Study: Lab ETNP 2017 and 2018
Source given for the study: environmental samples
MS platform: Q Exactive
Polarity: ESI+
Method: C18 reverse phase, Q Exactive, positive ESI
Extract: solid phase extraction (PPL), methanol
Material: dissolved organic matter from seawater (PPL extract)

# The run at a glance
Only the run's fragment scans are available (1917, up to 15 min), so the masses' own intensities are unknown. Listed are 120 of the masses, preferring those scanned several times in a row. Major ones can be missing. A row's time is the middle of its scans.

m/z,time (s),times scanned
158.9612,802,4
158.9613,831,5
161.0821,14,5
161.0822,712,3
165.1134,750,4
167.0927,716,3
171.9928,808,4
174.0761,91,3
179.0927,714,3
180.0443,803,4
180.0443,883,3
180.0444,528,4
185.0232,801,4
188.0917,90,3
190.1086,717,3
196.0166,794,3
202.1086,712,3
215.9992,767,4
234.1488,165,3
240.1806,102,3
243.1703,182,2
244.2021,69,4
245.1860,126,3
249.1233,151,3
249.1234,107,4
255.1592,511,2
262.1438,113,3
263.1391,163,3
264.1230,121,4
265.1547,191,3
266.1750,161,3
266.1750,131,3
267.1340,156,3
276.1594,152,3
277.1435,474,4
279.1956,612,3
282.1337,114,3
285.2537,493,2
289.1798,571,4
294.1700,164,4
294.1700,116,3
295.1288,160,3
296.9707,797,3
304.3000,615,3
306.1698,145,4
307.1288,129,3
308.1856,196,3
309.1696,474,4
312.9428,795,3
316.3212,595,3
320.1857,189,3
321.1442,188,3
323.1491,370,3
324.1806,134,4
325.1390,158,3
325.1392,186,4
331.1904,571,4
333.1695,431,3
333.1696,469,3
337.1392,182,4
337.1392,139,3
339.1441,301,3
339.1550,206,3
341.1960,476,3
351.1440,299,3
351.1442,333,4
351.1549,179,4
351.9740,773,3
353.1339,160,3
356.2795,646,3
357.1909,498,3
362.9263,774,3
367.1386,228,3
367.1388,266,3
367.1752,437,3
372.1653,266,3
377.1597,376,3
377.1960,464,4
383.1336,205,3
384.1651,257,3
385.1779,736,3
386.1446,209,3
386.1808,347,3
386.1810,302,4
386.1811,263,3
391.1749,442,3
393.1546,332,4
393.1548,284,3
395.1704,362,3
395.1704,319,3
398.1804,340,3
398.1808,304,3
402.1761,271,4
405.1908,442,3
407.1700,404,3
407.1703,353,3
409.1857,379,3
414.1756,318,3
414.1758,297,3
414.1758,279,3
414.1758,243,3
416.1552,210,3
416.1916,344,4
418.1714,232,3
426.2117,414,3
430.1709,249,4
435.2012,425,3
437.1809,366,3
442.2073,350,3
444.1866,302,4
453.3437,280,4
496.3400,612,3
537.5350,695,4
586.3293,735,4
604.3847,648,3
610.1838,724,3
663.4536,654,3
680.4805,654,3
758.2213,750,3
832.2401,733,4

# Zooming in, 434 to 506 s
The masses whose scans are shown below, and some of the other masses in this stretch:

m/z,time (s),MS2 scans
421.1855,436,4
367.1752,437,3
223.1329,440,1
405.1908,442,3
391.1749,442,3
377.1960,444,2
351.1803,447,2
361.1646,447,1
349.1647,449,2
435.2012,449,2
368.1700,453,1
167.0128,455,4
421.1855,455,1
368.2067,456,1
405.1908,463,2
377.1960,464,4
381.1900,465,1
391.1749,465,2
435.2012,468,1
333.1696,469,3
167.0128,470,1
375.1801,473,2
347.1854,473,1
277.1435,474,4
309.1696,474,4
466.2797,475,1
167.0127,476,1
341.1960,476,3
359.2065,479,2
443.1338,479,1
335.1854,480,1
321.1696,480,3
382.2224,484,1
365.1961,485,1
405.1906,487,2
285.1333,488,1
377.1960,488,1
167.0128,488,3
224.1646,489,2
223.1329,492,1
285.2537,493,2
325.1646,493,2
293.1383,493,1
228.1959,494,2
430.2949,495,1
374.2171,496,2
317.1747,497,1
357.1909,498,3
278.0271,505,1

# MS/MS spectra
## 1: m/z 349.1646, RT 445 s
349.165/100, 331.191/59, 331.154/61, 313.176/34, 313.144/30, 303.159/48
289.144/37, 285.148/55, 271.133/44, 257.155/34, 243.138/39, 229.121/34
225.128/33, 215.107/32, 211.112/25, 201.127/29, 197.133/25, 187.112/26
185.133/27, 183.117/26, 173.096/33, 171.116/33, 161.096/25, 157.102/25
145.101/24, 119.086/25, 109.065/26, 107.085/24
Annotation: Ion C19H25O6+, likely [M+H]+ of C19H24O6; structure open. (p = 0.86).
Assigned peaks:
107.085 C8H11+
109.065 C7H9O+
119.086 C9H11+
145.101 C11H13+
157.102 C12H13+
161.096 C11H13O+
171.116 C13H15+
173.096 C12H13O+
183.117 C14H15+
185.133 C14H17+
187.112 C13H15O+
197.133 C15H17+
201.127 C14H17O+
211.112 C15H15O+
215.107 C14H15O2+
225.128 C16H17O+
243.138 C16H19O2+
271.133 C17H19O3+
285.148 C18H21O3+
289.144 C17H21O4+
303.159 C18H23O4+
313.144 C19H21O4+
331.154 C19H23O5+
349.165 precursor

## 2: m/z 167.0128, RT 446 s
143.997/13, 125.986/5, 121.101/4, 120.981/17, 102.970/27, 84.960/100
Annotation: Likely inorganic or metal-containing ion. (p = 0.80)

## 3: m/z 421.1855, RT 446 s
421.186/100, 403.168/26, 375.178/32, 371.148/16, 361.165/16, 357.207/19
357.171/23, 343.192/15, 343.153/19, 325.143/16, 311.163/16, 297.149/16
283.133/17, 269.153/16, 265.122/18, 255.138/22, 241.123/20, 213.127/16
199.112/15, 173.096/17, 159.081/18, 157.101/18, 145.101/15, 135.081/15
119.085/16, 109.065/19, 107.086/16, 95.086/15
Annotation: Ion C22H29O8+, likely [M+H]+ of C22H28O8; structure open. (p = 0.83).
Assigned peaks:
95.086 C7H11+
107.086 C8H11+
109.065 C7H9O+
119.085 C9H11+
135.081 C9H11O+
145.101 C11H13+
157.101 C12H13+
159.081 C11H11O+
173.096 C12H13O+
199.112 C14H15O+
213.127 C15H17O+
241.123 C16H17O2+
255.138 C17H19O2+
269.153 C18H21O2+
283.133 C18H19O3+
297.149 C19H21O3+
311.163 C20H23O3+
325.143 C20H21O4+
343.153 C20H23O5+
357.171 C21H25O5+
361.165 C20H25O6+
421.186 precursor

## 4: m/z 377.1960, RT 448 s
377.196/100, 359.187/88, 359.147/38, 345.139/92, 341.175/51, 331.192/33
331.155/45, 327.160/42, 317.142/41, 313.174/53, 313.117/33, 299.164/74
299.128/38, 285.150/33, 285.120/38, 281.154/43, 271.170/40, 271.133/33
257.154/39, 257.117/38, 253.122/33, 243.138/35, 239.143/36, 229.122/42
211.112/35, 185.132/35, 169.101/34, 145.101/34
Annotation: Ion formula C21H29O6+; adduct and structure open. (p = 0.99). Likely class: Prenol lipids.
Assigned peaks:
145.101 C11H13+
169.101 C13H13+
185.132 C14H17+
211.112 C15H15O+
229.122 C15H17O2+
239.143 C17H19O+
243.138 C16H19O2+
257.117 C16H17O3+
257.154 C17H21O2+
271.133 C17H19O3+
271.170 C18H23O2+
281.154 C19H21O2+
299.128 C18H19O4+
299.164 C19H23O3+
327.160 C20H23O4+
331.155 C19H23O5+
331.192 C20H27O4+
341.175 C21H25O4+
359.187 C21H27O5+
377.196 precursor
Possible structures for C21H28O6 [M+H]+ (probability):
picrasin B, COC1=C(C)C2CC(=O)OC3CC4C(C)CC(O)C(=O)C4(C)C(C1=O)C32C 0.06
12alpha-Hydroxy-13,18-dehydroparain, C=C1C(O)C(O)C2C3(C)C(=O)C(OC)=CC(C)C3CC3OC(=O)CC1C32C 0.04
something else 0.90

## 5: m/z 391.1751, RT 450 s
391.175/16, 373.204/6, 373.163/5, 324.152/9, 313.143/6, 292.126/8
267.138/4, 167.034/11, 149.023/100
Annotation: Ion C21H27O7+, likely [M+H]+ of C21H26O7; structure open. (p = 0.79).
Assigned peaks:
149.023 C8H5O3+
167.034 C8H7O4+
267.138 C18H19O2+
313.143 C19H21O4+
391.175 precursor

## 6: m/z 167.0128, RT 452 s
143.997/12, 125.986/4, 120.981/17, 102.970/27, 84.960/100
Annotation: Likely inorganic or metal-containing ion. (p = 0.80)

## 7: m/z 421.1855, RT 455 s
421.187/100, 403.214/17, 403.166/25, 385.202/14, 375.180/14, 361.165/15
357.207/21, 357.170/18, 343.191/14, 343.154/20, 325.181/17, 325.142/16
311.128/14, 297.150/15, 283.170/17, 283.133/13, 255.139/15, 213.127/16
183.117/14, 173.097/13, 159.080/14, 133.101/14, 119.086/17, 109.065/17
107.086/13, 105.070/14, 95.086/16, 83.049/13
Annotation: Best ion formula, uncertain: C22H29O8+. (p = 0.81).
Assigned peaks:
83.049 C5H7O+
95.086 C7H11+
105.070 C8H9+
107.086 C8H11+
109.065 C7H9O+
119.086 C9H11+
133.101 C10H13+
159.080 C11H11O+
173.097 C12H13O+
183.117 C14H15+
213.127 C15H17O+
255.139 C17H19O2+
283.133 C18H19O3+
283.170 C19H23O2+
297.150 C19H21O3+
311.128 C19H19O4+
325.181 C21H25O3+
343.154 C20H23O5+
343.191 C21H27O4+
357.170 C21H25O5+
361.165 C20H25O6+
375.180 C21H27O6+
421.187 precursor

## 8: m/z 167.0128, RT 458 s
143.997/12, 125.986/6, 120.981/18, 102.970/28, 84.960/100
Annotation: Likely inorganic or metal-containing ion. (p = 0.80)

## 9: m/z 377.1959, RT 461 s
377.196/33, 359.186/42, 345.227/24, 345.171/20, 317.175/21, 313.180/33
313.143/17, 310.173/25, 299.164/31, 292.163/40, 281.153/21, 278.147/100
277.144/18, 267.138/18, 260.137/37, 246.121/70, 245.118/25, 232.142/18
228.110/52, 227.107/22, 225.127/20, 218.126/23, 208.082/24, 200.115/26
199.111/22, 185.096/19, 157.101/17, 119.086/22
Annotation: Ion C21H29O6+, likely [M+H]+ of C21H28O6; structure open. (p = 0.81).
Assigned peaks:
119.086 C9H11+
157.101 C12H13+
185.096 C13H13O+
199.111 C14H15O+
225.127 C16H17O+
227.107 C15H15O2+
245.118 C15H17O3+
267.138 C18H19O2+
277.144 C16H21O4+
281.153 C19H21O2+
299.164 C19H23O3+
313.143 C19H21O4+
313.180 C20H25O3+
317.175 C19H25O4+
345.171 C20H25O5+
359.186 C21H27O5+
377.196 precursor

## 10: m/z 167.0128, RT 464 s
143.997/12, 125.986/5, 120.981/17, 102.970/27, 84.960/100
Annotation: Likely inorganic or metal-containing ion. (p = 0.80)

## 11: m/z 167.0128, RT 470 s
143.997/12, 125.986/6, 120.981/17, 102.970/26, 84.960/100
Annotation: Likely inorganic or metal-containing ion. (p = 0.80)

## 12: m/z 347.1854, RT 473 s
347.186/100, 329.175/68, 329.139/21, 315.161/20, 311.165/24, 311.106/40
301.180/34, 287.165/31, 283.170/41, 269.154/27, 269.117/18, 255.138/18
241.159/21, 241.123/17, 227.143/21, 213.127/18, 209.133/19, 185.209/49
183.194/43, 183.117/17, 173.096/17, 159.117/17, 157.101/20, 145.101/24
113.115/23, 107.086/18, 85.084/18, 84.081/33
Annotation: Losses from the precursor: H2O to 329.175, CH2O2 to 301.180, C2H4O2 to 287.165, CH2O2 + H2O to 283.170. By mass alone: 159.117 C12H15+, 157.101 C12H13+, 145.101 C11H13+, 107.086 C8H11+, 84.081 C5H10N+.

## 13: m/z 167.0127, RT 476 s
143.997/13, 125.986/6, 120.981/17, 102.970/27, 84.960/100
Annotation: Likely inorganic or metal-containing ion. (p = 0.80)

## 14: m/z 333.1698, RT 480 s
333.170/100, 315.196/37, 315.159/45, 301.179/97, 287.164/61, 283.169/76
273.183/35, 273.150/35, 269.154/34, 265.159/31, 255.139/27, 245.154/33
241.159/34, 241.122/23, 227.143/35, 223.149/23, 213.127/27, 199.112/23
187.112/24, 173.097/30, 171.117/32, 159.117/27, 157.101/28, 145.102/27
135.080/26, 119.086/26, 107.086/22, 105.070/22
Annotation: Ion formula C19H25O5+; adduct and structure open. (p = 1.00).
Assigned peaks:
105.070 C8H9+
107.086 C8H11+
119.086 C9H11+
135.080 C9H11O+
145.102 C11H13+
157.101 C12H13+
159.117 C12H15+
171.117 C13H15+
173.097 C12H13O+
187.112 C13H15O+
199.112 C14H15O+
213.127 C15H17O+
223.149 C17H19+
227.143 C16H19O+
241.122 C16H17O2+
241.159 C17H21O+
245.154 C16H21O2+
255.139 C17H19O2+
269.154 C18H21O2+
287.164 C18H23O3+
315.159 C19H23O4+
333.170 precursor

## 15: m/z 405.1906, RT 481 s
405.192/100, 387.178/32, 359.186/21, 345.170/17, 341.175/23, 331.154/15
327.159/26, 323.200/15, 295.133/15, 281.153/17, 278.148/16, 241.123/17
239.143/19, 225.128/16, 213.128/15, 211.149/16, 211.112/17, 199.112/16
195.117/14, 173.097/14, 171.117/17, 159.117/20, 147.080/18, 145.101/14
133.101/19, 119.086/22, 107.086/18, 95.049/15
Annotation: Ion C22H29O7+, likely [M+H]+ of C22H28O7; structure open. (p = 0.83).
Assigned peaks:
95.049 C6H7O+
107.086 C8H11+
119.086 C9H11+
133.101 C10H13+
145.101 C11H13+
147.080 C10H11O+
159.117 C12H15+
171.117 C13H15+
173.097 C12H13O+
195.117 C15H15+
199.112 C14H15O+
211.112 C15H15O+
211.149 C16H19+
213.128 C15H17O+
225.128 C16H17O+
239.143 C17H19O+
241.123 C16H17O2+
281.153 C19H21O2+
295.133 C19H19O3+
327.159 C20H23O4+
331.154 C19H23O5+
341.175 C21H25O4+
345.170 C20H25O5+
359.186 C21H27O5+
405.192 precursor

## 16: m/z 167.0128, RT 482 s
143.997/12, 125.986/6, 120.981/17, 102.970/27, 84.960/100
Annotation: Likely inorganic or metal-containing ion. (p = 0.80)

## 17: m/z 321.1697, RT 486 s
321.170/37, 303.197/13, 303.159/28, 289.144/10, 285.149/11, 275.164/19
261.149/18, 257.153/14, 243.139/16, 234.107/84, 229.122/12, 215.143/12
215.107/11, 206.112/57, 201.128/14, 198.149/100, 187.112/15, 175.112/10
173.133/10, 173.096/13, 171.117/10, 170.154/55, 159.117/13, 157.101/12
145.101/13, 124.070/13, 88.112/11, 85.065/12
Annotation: Ion formula C18H25O5+; adduct and structure open. A better scan would help confirm this.

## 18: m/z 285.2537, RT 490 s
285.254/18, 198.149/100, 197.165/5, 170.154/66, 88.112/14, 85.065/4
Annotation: Tentatively N,N'-dipentylhexanediamide, CCCCCNC(=O)CCCCC(=O)NCCCCC (C16H32N2O2, [M+H]+). (p = 0.59).
Assigned peaks:
85.065 C5H9O+
88.112 C5H14N+
170.154 C10H20NO+
197.165 C11H21N2O+
198.149 C11H20NO2+
285.254 precursor
Possible structures for C16H32N2O2 [M+H]+ (probability):
N,N'-dipentylhexanediamide, CCCCCNC(=O)CCCCC(=O)NCCCCC 0.59
N,N'-bis(3-methylbutyl)hexanediamide, CC(C)CCNC(=O)CCCCC(=O)NCCC(C)C 0.06
something else 0.35

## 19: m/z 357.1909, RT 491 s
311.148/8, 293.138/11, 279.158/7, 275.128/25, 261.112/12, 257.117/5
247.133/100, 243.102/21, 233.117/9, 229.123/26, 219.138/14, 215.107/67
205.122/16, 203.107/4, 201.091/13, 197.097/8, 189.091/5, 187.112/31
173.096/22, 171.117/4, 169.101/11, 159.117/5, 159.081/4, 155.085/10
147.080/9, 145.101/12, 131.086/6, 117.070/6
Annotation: Ion C18H29O7+, likely [M+H]+ of C18H28O7; structure open. (p = 0.85).
Assigned peaks:
117.070 C9H9+
131.086 C10H11+
145.101 C11H13+
147.080 C10H11O+
155.085 C12H11+
159.081 C11H11O+
159.117 C12H15+
169.101 C13H13+
171.117 C13H15+
173.096 C12H13O+
187.112 C13H15O+
189.091 C12H13O2+
205.122 C13H17O2+
219.138 C14H19O2+
229.123 C15H17O2+
243.102 C15H15O3+
247.133 C15H19O3+
257.117 C16H17O3+
261.112 C15H17O4+
275.128 C16H19O4+
279.158 C16H23O4+
311.148 C16H23O6+

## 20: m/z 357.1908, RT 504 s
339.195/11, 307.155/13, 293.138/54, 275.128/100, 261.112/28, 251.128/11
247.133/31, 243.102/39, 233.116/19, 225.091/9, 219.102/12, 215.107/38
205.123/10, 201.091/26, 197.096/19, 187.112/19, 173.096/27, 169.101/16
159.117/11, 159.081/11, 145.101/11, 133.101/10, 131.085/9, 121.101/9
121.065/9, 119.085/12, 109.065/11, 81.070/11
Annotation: Ion C18H29O7+, likely [M+H]+ of C18H28O7; structure open. (p = 0.85).
Assigned peaks:
81.070 C6H9+
109.065 C7H9O+
119.085 C9H11+
121.065 C8H9O+
121.101 C9H13+
131.085 C10H11+
133.101 C10H13+
145.101 C11H13+
159.081 C11H11O+
159.117 C12H15+
169.101 C13H13+
173.096 C12H13O+
187.112 C13H15O+
205.123 C13H17O2+
225.091 C15H13O2+
243.102 C15H15O3+
247.133 C15H19O3+
251.128 C14H19O4+
261.112 C15H17O4+
275.128 C16H19O4+
293.138 C16H21O5+
307.155 C17H23O5+

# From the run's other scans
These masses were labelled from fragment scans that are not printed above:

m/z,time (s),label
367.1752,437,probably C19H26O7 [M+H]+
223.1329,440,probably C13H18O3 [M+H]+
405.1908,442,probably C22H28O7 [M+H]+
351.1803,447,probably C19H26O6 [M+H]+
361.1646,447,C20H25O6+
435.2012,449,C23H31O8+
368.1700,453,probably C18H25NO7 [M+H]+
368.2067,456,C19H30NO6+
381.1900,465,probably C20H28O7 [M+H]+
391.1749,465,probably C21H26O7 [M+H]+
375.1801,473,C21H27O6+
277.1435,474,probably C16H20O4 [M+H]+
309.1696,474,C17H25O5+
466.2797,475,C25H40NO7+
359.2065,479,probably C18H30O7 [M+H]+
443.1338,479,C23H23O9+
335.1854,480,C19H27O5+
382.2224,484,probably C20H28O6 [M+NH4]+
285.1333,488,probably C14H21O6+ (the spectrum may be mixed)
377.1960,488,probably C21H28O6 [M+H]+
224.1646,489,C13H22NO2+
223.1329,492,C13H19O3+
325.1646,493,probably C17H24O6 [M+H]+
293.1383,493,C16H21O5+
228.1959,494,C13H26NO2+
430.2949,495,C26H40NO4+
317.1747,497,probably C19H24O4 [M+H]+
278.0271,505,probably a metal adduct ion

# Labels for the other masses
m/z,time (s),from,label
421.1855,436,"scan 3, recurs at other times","probably C22H28O8 [M+H]+ (perhaps background, or a peak's tail)"
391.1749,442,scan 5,probably C21H26O7 [M+H]+
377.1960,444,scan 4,C21H29O6+
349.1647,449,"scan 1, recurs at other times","probably C19H24O6 [M+H]+ (perhaps background, or a peak's tail)"
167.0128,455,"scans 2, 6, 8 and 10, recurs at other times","probably an inorganic or metal-containing ion (perhaps background, or a peak's tail)"
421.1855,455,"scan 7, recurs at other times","tentatively C22H29O8+ (perhaps background, or a peak's tail)"
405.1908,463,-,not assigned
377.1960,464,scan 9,probably C21H28O6 [M+H]+
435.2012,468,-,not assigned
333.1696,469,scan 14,C19H25O5+
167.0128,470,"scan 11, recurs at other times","probably an inorganic or metal-containing ion (perhaps background, or a peak's tail)"
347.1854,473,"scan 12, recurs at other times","not assigned (perhaps background, or a peak's tail)"
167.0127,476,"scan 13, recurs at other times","probably an inorganic or metal-containing ion (perhaps background, or a peak's tail)"
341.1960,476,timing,probably [M+H-H2O]+ of the molecule that gives 359.2065 (C18H30O7)
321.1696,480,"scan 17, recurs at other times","probably C18H25O5+ (perhaps background, or a peak's tail)"
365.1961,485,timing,probably [M+H]+ of the molecule that gives 382.2224 (C20H28O6)
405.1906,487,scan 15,probably C22H28O7 [M+H]+
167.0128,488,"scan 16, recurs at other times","probably an inorganic or metal-containing ion (perhaps background, or a peak's tail)"
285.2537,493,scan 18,"tentatively N,N'-dipentylhexanediamide, C16H32N2O2 [M+H]+, usually a lab contaminant"
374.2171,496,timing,probably [M+NH4]+ of the molecule that gives 357.1909 (C18H28O7)
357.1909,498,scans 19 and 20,probably C18H28O7 [M+H]+

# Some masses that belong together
- At 479 s, 2 masses probably come from one molecule, C18H30O7: 359.2065 [M+H]+ and 341.1960 [M+H-H2O]+.
- At 484 s, 2 masses probably come from one molecule, C20H28O6: 382.2224 [M+NH4]+ and 365.1961 [M+H]+.
- At 498 s, 2 masses probably come from one molecule, C18H28O7: 357.1909 [M+H]+ and 374.2171 [M+NH4]+.